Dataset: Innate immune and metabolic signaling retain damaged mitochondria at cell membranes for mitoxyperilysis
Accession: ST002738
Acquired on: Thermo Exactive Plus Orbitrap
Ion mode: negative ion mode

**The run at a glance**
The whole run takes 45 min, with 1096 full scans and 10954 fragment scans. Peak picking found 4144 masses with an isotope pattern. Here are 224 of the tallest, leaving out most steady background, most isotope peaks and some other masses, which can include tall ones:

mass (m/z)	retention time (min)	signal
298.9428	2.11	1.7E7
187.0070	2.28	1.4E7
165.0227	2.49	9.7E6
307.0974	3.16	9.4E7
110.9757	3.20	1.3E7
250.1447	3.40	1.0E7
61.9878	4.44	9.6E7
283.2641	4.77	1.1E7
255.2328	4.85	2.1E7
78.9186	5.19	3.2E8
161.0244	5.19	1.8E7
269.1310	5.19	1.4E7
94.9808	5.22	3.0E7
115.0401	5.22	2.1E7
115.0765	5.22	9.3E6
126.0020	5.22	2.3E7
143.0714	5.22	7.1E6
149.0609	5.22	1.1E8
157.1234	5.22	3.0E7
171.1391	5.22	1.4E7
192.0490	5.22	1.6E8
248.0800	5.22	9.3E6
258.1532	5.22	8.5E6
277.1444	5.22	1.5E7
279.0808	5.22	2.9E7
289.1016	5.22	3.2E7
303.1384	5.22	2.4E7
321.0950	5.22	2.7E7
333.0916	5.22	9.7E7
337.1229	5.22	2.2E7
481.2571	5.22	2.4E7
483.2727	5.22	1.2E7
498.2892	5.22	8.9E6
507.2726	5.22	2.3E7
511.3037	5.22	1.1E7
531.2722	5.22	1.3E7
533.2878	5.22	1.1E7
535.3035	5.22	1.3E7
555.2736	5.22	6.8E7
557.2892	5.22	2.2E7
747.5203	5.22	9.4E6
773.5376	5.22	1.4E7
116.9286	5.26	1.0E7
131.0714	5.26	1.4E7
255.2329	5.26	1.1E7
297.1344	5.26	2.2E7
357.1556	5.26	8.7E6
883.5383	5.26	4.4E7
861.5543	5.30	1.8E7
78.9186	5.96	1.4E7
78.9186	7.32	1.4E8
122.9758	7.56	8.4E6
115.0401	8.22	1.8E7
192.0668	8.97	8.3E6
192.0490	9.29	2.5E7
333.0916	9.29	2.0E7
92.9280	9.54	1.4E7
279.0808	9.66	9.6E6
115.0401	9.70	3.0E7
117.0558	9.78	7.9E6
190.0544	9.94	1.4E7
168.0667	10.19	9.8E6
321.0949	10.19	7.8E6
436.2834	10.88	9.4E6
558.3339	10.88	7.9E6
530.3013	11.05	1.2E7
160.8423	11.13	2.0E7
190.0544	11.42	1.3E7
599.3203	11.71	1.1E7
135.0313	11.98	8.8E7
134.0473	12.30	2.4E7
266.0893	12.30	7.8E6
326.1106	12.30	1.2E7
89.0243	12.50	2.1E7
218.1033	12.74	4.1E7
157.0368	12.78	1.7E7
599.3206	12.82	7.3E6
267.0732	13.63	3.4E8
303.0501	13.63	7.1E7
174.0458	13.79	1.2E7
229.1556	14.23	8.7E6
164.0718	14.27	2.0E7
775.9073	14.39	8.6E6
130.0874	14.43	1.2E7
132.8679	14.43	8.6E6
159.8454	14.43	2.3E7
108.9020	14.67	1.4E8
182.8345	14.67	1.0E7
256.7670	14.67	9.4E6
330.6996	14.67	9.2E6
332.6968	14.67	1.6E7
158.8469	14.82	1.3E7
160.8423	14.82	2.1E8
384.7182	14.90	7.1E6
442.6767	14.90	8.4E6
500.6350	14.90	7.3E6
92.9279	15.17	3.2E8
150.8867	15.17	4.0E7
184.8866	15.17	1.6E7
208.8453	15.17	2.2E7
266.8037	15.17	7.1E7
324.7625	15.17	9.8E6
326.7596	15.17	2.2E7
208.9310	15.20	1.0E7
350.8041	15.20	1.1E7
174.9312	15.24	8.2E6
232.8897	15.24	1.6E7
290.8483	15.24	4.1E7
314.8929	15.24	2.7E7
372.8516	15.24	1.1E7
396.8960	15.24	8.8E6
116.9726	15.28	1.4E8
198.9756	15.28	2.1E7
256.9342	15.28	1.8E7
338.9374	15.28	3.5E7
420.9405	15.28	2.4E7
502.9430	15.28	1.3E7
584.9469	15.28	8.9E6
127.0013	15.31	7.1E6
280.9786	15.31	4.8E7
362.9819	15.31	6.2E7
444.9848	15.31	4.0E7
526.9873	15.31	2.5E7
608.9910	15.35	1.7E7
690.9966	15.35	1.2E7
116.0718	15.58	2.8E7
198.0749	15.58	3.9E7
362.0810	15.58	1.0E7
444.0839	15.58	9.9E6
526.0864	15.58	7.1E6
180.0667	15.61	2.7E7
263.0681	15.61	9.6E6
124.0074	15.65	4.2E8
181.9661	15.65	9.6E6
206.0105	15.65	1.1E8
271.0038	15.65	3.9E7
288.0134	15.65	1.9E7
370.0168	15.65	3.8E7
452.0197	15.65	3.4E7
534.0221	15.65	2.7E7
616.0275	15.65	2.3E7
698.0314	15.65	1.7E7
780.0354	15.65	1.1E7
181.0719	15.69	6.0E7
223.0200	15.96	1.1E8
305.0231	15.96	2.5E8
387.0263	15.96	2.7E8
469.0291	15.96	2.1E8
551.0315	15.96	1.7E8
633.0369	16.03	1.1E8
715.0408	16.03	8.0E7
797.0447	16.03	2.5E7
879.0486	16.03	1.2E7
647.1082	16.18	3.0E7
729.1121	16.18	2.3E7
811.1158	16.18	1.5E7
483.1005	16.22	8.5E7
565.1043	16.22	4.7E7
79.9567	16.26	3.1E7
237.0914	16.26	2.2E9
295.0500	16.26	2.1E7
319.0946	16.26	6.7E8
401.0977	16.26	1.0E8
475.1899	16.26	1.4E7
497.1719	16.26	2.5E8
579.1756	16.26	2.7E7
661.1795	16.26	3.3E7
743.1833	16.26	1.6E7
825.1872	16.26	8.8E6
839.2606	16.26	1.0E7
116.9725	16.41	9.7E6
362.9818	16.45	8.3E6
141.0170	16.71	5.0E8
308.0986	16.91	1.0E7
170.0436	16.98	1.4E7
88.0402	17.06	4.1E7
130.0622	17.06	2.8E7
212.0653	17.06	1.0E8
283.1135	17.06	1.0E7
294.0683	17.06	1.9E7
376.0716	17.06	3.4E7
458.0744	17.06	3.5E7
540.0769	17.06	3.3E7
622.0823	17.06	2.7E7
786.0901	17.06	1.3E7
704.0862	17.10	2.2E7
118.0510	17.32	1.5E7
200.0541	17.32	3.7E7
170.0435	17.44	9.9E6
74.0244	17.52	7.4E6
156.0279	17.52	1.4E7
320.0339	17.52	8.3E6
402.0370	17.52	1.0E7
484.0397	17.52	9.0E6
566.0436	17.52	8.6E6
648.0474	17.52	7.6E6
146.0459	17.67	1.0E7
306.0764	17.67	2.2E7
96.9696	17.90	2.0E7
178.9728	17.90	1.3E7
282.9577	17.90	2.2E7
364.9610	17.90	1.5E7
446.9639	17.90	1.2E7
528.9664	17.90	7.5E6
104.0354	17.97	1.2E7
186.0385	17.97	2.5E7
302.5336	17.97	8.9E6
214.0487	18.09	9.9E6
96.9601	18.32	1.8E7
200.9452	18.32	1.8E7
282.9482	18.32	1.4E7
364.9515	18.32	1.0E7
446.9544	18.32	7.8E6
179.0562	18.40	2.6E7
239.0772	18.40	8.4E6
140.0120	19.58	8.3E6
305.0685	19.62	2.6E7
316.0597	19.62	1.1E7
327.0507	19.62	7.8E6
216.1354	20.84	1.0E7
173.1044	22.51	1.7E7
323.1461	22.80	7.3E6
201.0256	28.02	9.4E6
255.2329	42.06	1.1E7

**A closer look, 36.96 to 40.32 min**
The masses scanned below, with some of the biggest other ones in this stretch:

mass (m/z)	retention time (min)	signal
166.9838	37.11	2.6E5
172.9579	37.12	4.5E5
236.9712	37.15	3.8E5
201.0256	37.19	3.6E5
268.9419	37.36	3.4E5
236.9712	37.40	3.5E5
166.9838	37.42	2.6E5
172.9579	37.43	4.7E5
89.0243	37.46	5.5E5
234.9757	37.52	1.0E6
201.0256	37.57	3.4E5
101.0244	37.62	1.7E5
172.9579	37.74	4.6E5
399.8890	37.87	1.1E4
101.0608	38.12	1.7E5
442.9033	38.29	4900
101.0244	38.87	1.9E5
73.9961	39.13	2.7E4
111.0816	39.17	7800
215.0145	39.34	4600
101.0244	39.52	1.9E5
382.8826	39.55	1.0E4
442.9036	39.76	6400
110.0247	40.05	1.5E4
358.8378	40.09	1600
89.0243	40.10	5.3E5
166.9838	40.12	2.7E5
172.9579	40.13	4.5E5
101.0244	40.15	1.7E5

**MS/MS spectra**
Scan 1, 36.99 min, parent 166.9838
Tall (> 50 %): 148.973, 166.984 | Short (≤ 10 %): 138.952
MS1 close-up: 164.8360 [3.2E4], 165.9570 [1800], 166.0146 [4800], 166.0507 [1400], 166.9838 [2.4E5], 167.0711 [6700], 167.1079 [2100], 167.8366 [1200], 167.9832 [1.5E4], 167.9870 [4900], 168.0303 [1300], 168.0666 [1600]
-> Probably not a sample metabolite as such: iron adduct ion, FeC3H11O2S-. A better scan would help confirm this. Confidence 0.80.

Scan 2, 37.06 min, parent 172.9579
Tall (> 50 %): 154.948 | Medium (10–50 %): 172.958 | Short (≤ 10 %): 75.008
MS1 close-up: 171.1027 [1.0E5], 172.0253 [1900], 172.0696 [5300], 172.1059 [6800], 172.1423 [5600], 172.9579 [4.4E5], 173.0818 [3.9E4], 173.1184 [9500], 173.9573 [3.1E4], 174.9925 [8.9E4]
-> Likely inorganic or metal-containing ion. Confidence 0.80.

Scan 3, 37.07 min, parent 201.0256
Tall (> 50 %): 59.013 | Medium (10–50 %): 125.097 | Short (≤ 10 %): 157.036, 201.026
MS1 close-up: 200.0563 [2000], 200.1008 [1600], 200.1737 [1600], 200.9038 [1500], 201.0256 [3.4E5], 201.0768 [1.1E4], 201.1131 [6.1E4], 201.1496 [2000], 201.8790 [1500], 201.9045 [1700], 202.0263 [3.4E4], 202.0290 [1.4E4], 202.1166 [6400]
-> Formula candidates: C5H13O4S2-, score 0.13.

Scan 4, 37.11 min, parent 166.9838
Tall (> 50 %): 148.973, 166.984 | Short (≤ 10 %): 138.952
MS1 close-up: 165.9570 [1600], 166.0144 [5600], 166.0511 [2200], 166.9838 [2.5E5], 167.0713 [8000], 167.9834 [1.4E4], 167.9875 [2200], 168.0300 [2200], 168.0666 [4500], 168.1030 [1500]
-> Probably not a sample metabolite as such: iron adduct ion, FeC3H11O2S-. A better scan would help confirm this. Confidence 0.80.

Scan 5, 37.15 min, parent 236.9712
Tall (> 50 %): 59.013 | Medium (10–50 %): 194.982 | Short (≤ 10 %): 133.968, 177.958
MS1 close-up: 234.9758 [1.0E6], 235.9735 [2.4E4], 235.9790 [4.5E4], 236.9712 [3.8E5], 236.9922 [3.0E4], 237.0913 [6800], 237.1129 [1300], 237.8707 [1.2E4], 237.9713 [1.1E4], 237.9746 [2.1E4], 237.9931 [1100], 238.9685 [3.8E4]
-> Formula candidates: C6H5O8S-, score 0.75. If right, neutral C6H6O8S, [M-H]-. By mass alone: 59.013 C2H3O2-.

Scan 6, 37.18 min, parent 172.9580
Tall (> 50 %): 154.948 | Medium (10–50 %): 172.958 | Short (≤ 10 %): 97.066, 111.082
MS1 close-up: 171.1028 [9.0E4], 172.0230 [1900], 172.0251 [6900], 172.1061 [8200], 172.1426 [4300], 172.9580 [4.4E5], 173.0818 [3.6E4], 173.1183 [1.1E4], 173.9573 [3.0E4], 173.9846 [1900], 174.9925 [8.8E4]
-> Likely inorganic or metal-containing ion. Confidence 0.80.

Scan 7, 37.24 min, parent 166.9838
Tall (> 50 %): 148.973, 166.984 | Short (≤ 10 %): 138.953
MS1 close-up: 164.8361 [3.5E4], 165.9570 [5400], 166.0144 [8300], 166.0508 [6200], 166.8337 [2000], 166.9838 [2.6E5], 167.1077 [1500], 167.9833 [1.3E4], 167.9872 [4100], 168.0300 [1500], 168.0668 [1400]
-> Probably not a sample metabolite as such: iron adduct ion, FeC3H11O2S-. A better scan would help confirm this. Confidence 0.80.

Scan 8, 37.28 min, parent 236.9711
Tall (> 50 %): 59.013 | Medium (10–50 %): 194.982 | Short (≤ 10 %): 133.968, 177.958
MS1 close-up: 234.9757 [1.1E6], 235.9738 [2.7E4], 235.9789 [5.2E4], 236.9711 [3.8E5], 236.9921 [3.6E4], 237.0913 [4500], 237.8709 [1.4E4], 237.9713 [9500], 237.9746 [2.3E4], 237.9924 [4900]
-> Formula candidates: C6H5O8S-, score 0.79. If right, neutral C6H6O8S, [M-H]-. By mass alone: 59.013 C2H3O2-.

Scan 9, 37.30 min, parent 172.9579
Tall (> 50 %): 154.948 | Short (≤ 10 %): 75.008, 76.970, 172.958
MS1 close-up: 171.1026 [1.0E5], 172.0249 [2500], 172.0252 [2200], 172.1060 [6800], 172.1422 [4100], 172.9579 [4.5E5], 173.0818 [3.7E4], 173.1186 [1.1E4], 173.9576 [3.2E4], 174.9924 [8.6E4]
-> Likely inorganic or metal-containing ion. Confidence 0.80.

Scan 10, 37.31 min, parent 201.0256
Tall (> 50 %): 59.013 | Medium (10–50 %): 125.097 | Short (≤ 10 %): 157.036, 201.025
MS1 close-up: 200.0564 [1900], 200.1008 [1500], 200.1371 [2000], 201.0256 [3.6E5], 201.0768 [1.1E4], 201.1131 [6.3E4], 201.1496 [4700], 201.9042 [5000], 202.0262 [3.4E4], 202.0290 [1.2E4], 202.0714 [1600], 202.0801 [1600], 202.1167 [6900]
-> No confident match or formula.

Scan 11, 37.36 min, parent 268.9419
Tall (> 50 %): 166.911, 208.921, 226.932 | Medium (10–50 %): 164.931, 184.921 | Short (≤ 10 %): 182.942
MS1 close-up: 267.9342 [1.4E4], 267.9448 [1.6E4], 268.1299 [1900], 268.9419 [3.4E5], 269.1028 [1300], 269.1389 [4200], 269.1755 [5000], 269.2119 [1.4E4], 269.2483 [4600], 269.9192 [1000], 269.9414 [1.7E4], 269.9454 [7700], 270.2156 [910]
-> Likely inorganic or metal-containing ion. Confidence 0.80.

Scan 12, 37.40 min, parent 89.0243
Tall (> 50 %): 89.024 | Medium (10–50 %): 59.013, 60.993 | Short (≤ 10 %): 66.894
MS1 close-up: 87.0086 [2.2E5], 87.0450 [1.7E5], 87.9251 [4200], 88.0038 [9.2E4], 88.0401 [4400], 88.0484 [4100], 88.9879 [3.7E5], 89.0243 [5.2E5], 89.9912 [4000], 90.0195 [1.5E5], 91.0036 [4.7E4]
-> Ion formula probably C3H5O3-. Confidence 0.54.
Annotated peaks:
89.024 precursor
60.993 CHO3- (C2H4 lost)
59.013 C2H3O2- (CH2O lost)

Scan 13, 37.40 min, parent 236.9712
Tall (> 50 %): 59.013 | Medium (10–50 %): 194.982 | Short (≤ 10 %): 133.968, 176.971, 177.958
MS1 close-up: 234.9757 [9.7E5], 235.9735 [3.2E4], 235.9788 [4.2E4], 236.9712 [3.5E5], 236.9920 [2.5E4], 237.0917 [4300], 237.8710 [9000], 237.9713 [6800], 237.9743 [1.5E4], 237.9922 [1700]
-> Formula candidates: C6H5O8S-, score 0.65. If right, neutral C6H6O8S, [M-H]-. By mass alone: 59.013 C2H3O2-.

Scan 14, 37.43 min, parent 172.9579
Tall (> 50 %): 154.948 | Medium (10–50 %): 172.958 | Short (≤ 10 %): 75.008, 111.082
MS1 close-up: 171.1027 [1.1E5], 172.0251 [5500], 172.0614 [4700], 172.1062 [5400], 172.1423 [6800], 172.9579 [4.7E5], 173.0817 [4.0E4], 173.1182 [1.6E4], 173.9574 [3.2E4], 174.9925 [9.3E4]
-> Likely inorganic or metal-containing ion. Confidence 0.80.

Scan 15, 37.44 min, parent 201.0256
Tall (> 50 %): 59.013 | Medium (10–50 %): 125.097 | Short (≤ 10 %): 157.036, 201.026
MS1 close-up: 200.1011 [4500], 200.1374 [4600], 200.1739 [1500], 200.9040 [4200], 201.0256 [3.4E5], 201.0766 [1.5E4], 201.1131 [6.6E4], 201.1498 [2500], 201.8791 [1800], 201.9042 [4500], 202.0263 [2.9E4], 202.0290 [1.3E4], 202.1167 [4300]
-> Not annotated.

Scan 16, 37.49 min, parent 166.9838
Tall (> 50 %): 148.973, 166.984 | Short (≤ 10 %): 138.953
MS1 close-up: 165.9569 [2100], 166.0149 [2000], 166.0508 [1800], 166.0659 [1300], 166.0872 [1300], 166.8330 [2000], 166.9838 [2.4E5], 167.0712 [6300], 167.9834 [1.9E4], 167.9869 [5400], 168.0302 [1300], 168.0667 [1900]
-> Probably not a sample metabolite as such: iron adduct ion, FeC3H11O2S-. A better scan would help confirm this. Confidence 0.80.

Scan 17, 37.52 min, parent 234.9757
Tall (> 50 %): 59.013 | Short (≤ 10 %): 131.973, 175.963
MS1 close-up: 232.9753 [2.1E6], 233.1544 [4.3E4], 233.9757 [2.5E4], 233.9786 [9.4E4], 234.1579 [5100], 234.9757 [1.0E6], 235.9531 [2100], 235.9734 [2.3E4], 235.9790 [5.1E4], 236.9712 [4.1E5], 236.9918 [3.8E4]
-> Formula candidates: C6H4ClN2O6-, score 0.18. By mass alone: 59.013 C2H3O2-.

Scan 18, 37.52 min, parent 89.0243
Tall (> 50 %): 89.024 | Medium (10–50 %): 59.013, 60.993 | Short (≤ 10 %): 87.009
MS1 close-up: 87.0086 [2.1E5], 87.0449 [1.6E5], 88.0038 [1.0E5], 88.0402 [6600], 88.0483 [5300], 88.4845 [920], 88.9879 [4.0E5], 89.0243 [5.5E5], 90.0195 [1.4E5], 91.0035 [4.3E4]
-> Ion C3H5O3-, likely [M-H]- of C3H6O3; structure open. Confidence 0.89.
Annotated peaks:
89.024 precursor
60.993 CHO3- (C2H4 lost)
59.013 C2H3O2- (CH2O lost)
Ranked candidates for C3H6O3 [M-H]-:
3-hydroxypropionic acid, O=C(O)CCO 0.49
Dihydroxyacetone, O=C(CO)CO 0.14
oxetane-2,2-diol, OC1(O)CCO1 0.03
none of these 0.34

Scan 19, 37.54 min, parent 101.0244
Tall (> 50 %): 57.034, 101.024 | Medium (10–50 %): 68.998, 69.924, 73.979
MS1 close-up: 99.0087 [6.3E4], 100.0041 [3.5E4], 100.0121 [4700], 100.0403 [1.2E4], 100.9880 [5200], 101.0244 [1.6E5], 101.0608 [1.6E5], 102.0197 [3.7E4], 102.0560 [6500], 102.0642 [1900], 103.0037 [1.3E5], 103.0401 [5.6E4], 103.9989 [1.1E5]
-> Ion C4H5O3-, likely [M-H]- of C4H6O3; structure open. Confidence 0.86. The spectrum may be mixed.
Annotated peaks:
101.024 precursor
68.998 C3HO2- (CH4O lost)
57.034 C3H5O- (CO2 lost)

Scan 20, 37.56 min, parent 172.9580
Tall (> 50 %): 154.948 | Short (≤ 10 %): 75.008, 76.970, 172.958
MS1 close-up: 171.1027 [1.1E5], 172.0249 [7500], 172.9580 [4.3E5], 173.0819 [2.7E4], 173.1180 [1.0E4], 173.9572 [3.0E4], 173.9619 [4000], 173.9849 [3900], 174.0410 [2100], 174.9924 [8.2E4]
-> Likely inorganic or metal-containing ion. Confidence 0.80.

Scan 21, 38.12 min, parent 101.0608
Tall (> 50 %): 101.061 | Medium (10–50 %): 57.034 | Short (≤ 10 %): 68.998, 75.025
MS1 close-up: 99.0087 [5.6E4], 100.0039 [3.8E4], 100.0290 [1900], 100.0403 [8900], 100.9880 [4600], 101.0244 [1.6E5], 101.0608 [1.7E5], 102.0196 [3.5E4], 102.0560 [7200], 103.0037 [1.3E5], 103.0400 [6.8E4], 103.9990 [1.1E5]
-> Ion C5H9O2-, likely [M-H]- of C5H10O2; structure open. Confidence 0.88.
Annotated peaks:
101.061 precursor
57.034 C3H5O- (C2H4O lost)
Ranked candidates for C5H10O2 [M-H]-:
isovalerate, CC(C)CC(=O)O 0.37
2-methylbutanoate, CCC(C)C(=O)O 0.11
none of these 0.52

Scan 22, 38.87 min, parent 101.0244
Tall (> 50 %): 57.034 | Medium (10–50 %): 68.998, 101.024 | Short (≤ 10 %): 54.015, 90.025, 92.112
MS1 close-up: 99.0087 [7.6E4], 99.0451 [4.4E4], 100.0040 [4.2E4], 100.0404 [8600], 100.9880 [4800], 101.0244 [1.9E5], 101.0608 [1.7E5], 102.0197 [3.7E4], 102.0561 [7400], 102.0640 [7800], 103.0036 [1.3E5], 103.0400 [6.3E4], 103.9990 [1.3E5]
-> Ion C4H5O3-, likely [M-H]- of C4H6O3; structure open. Confidence 0.84.
Annotated peaks:
101.024 precursor
68.998 C3HO2- (CH4O lost)
57.034 C3H5O- (CO2 lost)
Ranked candidates for C4H6O3 [M-H]-:
Acetoacetic acid, CC(=O)CC(=O)O 0.27
Succinic acid semialdehyde, O=CCCC(=O)O 0.09
buta-1,3-diene-1,1,4-triol, OC=CC=C(O)O 0.07
3-hydroxy-2-methylprop-2-enoic acid, CC(=CO)C(=O)O 0.03
none of these 0.54

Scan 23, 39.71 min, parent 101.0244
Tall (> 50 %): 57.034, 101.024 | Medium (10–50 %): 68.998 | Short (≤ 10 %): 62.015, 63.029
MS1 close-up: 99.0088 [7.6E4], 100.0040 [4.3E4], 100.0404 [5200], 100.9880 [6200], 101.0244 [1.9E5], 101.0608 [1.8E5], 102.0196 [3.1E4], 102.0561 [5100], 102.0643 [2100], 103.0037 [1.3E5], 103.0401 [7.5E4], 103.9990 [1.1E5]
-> Ion C4H5O3-, likely [M-H]- of C4H6O3; structure open. Confidence 0.86.
Annotated peaks:
101.024 precursor
68.998 C3HO2- (CH4O lost)
57.034 C3H5O- (CO2 lost)

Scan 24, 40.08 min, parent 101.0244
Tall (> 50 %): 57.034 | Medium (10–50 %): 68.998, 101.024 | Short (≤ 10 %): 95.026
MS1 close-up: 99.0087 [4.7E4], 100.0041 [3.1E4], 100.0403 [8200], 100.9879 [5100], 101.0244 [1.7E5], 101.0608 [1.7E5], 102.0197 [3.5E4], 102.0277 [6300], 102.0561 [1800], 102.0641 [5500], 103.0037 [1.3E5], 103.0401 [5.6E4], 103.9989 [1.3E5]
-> Ion C4H5O3-, likely [M-H]- of C4H6O3; structure open. Confidence 0.87. The spectrum may be mixed.
Annotated peaks:
101.024 precursor
68.998 C3HO2- (CH4O lost)
57.034 C3H5O- (CO2 lost)

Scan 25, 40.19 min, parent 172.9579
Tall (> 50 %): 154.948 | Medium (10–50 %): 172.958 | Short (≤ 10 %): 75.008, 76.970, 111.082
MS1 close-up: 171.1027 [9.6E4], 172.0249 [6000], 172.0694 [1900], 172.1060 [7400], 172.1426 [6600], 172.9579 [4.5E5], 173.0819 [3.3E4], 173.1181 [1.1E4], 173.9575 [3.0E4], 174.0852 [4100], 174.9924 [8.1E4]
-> Likely inorganic or metal-containing ion. Confidence 0.80.

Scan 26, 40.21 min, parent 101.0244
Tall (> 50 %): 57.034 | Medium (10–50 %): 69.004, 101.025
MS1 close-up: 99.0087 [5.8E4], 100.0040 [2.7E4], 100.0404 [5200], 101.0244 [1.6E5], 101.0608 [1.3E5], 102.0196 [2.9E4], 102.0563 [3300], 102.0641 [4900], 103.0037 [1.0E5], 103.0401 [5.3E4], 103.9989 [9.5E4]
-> Ion C4H5O3-, likely [M-H]- of C4H6O3; structure open. A better scan would help confirm this. Confidence 0.87.
Annotated peaks:
101.025 precursor
57.034 C3H5O- (CO2 lost)
Ranked candidates for C4H6O3 [M-H]-:
Acetoacetic acid, CC(=O)CC(=O)O 0.13
Succinic acid semialdehyde, O=CCCC(=O)O 0.07
2-hydroxy-2-butenoic acid, CC=C(O)C(=O)O 0.07
3-hydroxy-2-methylprop-2-enoic acid, CC(=CO)C(=O)O 0.05
none of these 0.68

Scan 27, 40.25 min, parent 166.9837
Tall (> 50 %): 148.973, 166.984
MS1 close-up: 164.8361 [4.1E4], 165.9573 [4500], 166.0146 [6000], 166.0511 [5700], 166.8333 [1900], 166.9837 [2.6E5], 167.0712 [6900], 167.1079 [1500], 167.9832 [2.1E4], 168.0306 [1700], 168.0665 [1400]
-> Probably not a sample metabolite as such: iron adduct ion, FeC3H11O2S-. A better scan would help confirm this. Confidence 0.80.

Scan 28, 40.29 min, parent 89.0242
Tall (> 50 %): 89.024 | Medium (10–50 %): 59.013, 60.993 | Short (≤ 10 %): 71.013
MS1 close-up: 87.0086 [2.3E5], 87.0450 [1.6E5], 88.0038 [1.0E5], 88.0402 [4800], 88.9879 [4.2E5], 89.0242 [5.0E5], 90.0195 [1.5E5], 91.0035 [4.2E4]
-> Ion C3H5O3-, likely [M-H]- of C3H6O3; structure open. Confidence 0.89.
Annotated peaks:
89.024 precursor
71.013 C3H3O2- (H2O lost)
60.993 CHO3- (C2H4 lost)
59.013 C2H3O2- (CH2O lost)
Ranked candidates for C3H6O3 [M-H]-:
3-hydroxypropionic acid, O=C(O)CCO 0.49
Dihydroxyacetone, O=C(CO)CO 0.14
oxetane-2,2-diol, OC1(O)CCO1 0.03
none of these 0.34

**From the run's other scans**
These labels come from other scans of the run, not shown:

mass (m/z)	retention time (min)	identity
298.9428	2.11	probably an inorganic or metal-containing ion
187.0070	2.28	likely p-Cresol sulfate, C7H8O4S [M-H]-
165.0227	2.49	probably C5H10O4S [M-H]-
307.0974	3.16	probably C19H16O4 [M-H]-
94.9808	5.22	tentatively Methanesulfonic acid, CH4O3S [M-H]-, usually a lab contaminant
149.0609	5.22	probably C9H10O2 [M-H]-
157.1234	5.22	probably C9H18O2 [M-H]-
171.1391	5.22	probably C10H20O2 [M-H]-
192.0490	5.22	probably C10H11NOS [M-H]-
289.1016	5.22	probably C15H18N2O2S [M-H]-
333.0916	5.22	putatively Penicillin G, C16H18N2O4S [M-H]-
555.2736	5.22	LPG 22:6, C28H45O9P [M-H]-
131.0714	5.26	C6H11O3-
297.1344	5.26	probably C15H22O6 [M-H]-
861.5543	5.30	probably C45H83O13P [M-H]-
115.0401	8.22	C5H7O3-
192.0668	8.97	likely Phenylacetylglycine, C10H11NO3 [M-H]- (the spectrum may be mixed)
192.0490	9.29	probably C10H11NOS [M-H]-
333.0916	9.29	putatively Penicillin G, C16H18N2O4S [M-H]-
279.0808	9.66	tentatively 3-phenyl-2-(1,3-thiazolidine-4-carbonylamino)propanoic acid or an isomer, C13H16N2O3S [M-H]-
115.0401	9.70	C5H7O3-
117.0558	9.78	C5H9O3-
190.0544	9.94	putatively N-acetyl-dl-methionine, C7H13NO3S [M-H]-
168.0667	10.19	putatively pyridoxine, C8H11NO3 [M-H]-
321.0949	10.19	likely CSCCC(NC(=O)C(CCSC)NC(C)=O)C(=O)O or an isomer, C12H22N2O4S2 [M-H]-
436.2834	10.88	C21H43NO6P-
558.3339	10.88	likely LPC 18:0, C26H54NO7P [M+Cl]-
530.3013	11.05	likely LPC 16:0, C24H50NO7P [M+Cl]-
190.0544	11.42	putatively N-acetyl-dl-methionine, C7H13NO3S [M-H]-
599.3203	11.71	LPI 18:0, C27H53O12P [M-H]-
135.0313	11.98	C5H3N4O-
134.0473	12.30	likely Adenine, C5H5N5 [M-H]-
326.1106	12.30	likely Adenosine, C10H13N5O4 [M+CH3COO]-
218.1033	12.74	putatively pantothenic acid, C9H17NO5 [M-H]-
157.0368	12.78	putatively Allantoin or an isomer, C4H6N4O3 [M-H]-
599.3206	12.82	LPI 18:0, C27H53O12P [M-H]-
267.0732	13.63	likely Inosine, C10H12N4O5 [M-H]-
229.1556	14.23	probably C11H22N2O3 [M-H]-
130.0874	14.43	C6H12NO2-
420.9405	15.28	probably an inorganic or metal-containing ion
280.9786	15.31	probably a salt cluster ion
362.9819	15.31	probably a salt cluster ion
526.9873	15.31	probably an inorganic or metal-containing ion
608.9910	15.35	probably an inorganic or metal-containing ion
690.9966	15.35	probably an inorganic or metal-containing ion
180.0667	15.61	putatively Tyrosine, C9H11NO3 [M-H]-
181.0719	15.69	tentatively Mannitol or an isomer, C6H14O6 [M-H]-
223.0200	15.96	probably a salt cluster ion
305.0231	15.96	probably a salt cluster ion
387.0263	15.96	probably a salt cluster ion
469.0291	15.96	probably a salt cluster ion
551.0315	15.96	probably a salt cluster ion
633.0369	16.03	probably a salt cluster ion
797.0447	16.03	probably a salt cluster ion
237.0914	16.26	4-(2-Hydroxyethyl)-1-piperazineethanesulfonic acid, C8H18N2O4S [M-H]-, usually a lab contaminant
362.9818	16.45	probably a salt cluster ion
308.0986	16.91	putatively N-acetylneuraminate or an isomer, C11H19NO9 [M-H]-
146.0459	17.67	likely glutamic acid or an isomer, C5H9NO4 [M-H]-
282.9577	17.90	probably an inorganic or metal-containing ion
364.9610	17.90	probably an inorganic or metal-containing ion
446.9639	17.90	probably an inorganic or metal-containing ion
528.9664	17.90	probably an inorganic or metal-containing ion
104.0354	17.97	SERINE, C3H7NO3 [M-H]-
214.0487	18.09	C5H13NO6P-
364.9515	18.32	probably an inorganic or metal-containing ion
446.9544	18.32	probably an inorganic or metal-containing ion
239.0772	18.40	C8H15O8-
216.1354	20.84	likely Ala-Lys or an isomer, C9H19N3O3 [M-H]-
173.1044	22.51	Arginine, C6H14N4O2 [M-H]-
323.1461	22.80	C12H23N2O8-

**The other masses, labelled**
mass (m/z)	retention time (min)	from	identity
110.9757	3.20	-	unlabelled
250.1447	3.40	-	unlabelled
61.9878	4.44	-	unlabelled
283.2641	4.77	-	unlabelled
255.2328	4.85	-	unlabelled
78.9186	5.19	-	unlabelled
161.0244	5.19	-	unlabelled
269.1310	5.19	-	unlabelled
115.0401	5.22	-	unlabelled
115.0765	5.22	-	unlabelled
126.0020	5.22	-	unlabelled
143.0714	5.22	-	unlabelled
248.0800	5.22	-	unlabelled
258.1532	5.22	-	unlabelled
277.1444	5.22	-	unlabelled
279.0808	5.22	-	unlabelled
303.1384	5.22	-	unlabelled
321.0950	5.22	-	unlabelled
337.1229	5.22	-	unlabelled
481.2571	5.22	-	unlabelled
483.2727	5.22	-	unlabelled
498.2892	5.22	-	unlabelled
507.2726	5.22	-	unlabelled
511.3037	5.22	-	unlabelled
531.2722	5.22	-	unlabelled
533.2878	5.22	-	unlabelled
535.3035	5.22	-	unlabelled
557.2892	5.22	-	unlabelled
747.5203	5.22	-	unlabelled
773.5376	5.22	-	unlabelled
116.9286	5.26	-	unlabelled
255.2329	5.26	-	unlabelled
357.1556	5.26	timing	probably [M+CH3COO]- of the molecule that gives 297.1344 (C15H22O6)
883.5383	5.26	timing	probably [M+Na-2H]- of the molecule that gives 861.5543 (C45H83O13P)
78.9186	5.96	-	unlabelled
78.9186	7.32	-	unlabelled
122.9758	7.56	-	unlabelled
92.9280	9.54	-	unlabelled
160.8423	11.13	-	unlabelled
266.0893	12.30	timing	probably [M-H]- of the molecule that gives 326.1106 (likely Adenosine)
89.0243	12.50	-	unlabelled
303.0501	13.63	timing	probably [M+Cl]- of the molecule that gives 267.0732 (likely Inosine)
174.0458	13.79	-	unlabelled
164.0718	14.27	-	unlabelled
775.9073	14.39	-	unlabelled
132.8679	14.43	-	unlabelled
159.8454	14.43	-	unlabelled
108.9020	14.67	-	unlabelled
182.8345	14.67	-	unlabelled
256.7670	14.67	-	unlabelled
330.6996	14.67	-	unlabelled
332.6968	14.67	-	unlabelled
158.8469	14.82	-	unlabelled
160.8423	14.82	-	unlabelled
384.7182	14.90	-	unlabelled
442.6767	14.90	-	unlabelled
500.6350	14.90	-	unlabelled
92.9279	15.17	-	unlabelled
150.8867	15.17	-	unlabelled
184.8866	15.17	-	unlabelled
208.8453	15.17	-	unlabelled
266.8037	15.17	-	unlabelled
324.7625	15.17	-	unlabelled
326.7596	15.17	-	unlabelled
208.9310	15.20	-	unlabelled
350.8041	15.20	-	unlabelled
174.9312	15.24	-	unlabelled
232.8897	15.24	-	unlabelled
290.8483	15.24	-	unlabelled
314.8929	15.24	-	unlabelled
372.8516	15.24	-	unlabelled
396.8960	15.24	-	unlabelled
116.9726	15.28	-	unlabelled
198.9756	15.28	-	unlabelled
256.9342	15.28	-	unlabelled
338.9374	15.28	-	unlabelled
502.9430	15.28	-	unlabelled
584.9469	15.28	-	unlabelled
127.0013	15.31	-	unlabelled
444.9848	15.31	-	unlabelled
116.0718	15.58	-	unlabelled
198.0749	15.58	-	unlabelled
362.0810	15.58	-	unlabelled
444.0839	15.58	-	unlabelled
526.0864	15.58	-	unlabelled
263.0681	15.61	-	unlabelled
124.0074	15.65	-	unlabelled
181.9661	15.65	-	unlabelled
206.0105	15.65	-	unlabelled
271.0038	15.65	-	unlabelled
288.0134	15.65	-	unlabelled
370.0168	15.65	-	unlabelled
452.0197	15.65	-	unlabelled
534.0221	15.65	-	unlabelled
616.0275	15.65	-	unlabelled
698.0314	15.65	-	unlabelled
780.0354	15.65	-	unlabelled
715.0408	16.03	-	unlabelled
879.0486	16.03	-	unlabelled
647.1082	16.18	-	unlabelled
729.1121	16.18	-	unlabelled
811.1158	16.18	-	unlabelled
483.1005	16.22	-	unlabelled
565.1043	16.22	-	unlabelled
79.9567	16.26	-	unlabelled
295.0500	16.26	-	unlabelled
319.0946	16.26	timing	probably [M-H+CH3COONa]- of the molecule that gives 237.0914 (C8H18N2O4S), usually a lab contaminant
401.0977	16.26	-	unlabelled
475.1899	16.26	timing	probably [2M-H]- of the molecule that gives 237.0914 (C8H18N2O4S), usually a lab contaminant
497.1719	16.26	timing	probably [2M+Na-2H]- of the molecule that gives 237.0914 (C8H18N2O4S), usually a lab contaminant
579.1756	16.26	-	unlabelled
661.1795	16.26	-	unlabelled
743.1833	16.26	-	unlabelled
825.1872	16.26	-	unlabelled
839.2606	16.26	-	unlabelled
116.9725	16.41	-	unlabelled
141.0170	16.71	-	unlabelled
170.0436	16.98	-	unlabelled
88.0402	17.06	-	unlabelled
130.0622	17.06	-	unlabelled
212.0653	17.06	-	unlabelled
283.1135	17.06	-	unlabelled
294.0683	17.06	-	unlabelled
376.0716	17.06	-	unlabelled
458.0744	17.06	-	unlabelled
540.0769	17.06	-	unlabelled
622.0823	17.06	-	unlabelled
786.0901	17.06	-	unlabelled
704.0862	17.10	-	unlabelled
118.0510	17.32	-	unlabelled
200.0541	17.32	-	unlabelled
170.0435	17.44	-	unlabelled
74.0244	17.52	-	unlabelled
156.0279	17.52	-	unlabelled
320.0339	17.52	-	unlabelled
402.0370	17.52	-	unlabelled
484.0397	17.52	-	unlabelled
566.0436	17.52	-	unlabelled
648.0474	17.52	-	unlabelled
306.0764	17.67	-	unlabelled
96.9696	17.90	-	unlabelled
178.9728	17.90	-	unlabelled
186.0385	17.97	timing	probably [M-H+CH3COONa]- of the molecule that gives 104.0354 (SERINE)
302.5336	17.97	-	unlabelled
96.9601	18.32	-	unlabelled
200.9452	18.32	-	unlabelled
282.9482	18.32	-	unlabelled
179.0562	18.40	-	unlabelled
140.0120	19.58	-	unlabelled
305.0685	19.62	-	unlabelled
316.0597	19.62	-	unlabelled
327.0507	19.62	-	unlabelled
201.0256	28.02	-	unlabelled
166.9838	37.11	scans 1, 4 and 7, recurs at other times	probably an iron adduct ion (perhaps background, or a peak's tail)
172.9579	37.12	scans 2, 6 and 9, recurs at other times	probably an inorganic or metal-containing ion (perhaps background, or a peak's tail)
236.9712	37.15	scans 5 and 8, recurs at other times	unlabelled (perhaps background, or a peak's tail)
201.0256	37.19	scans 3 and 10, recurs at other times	unlabelled (perhaps background, or a peak's tail)
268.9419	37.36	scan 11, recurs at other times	probably an inorganic or metal-containing ion (perhaps background, or a peak's tail)
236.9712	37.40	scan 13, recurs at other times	unlabelled (perhaps background, or a peak's tail)
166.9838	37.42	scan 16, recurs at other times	probably an iron adduct ion (perhaps background, or a peak's tail)
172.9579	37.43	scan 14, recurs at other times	probably an inorganic or metal-containing ion (perhaps background, or a peak's tail)
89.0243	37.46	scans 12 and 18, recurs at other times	probably C3H6O3 [M-H]- (perhaps background, or a peak's tail)
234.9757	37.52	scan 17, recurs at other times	unlabelled (perhaps background, or a peak's tail)
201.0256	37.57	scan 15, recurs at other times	unlabelled (perhaps background, or a peak's tail)
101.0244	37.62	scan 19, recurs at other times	probably C4H6O3 [M-H]- (the spectrum may be mixed) (perhaps background, or a peak's tail)
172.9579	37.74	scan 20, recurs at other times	probably an inorganic or metal-containing ion (perhaps background, or a peak's tail)
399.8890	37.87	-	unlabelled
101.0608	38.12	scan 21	probably C5H10O2 [M-H]-
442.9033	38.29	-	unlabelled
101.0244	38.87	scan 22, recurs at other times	probably C4H6O3 [M-H]- (perhaps background, or a peak's tail)
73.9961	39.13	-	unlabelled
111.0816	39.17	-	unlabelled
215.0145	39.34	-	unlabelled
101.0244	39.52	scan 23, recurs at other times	probably C4H6O3 [M-H]- (perhaps background, or a peak's tail)
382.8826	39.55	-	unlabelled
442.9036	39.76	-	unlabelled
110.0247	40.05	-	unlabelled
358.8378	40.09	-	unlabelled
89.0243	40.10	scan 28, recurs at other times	probably C3H6O3 [M-H]- (perhaps background, or a peak's tail)
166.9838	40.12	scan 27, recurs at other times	probably an iron adduct ion (perhaps background, or a peak's tail)
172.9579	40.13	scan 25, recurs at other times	probably an inorganic or metal-containing ion (perhaps background, or a peak's tail)
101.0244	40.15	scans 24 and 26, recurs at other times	probably C4H6O3 [M-H]- (the spectrum may be mixed) (perhaps background, or a peak's tail)
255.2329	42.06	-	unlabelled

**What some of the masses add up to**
- At 5.26 min, 2 masses probably come from one molecule, C15H22O6: 297.1344 [M-H]- and 357.1556 [M+CH3COO]-.
- At 5.30 min, 2 masses probably come from one molecule, C45H83O13P: 861.5543 [M-H]- and 883.5383 [M+Na-2H]-.
- At 12.30 min, 2 masses probably come from one molecule, likely Adenosine (C10H13N5O4): 326.1106 [M+CH3COO]- and 266.0893 [M-H]-.
- At 13.63 min, 2 masses probably come from one molecule, likely Inosine (C10H12N4O5): 267.0732 [M-H]- and 303.0501 [M+Cl]-.
- At 16.26 min, 4 masses probably come from one molecule, 4-(2-Hydroxyethyl)-1-piperazineethanesulfonic acid (C8H18N2O4S), usually a lab contaminant: 237.0914 [M-H]-, 319.0946 [M-H+CH3COONa]-, 475.1899 [2M-H]- and 497.1719 [2M+Na-2H]-.
- At 17.97 min, 2 masses probably come from one molecule, SERINE (C3H7NO3): 104.0354 [M-H]- and 186.0385 [M-H+CH3COONa]-.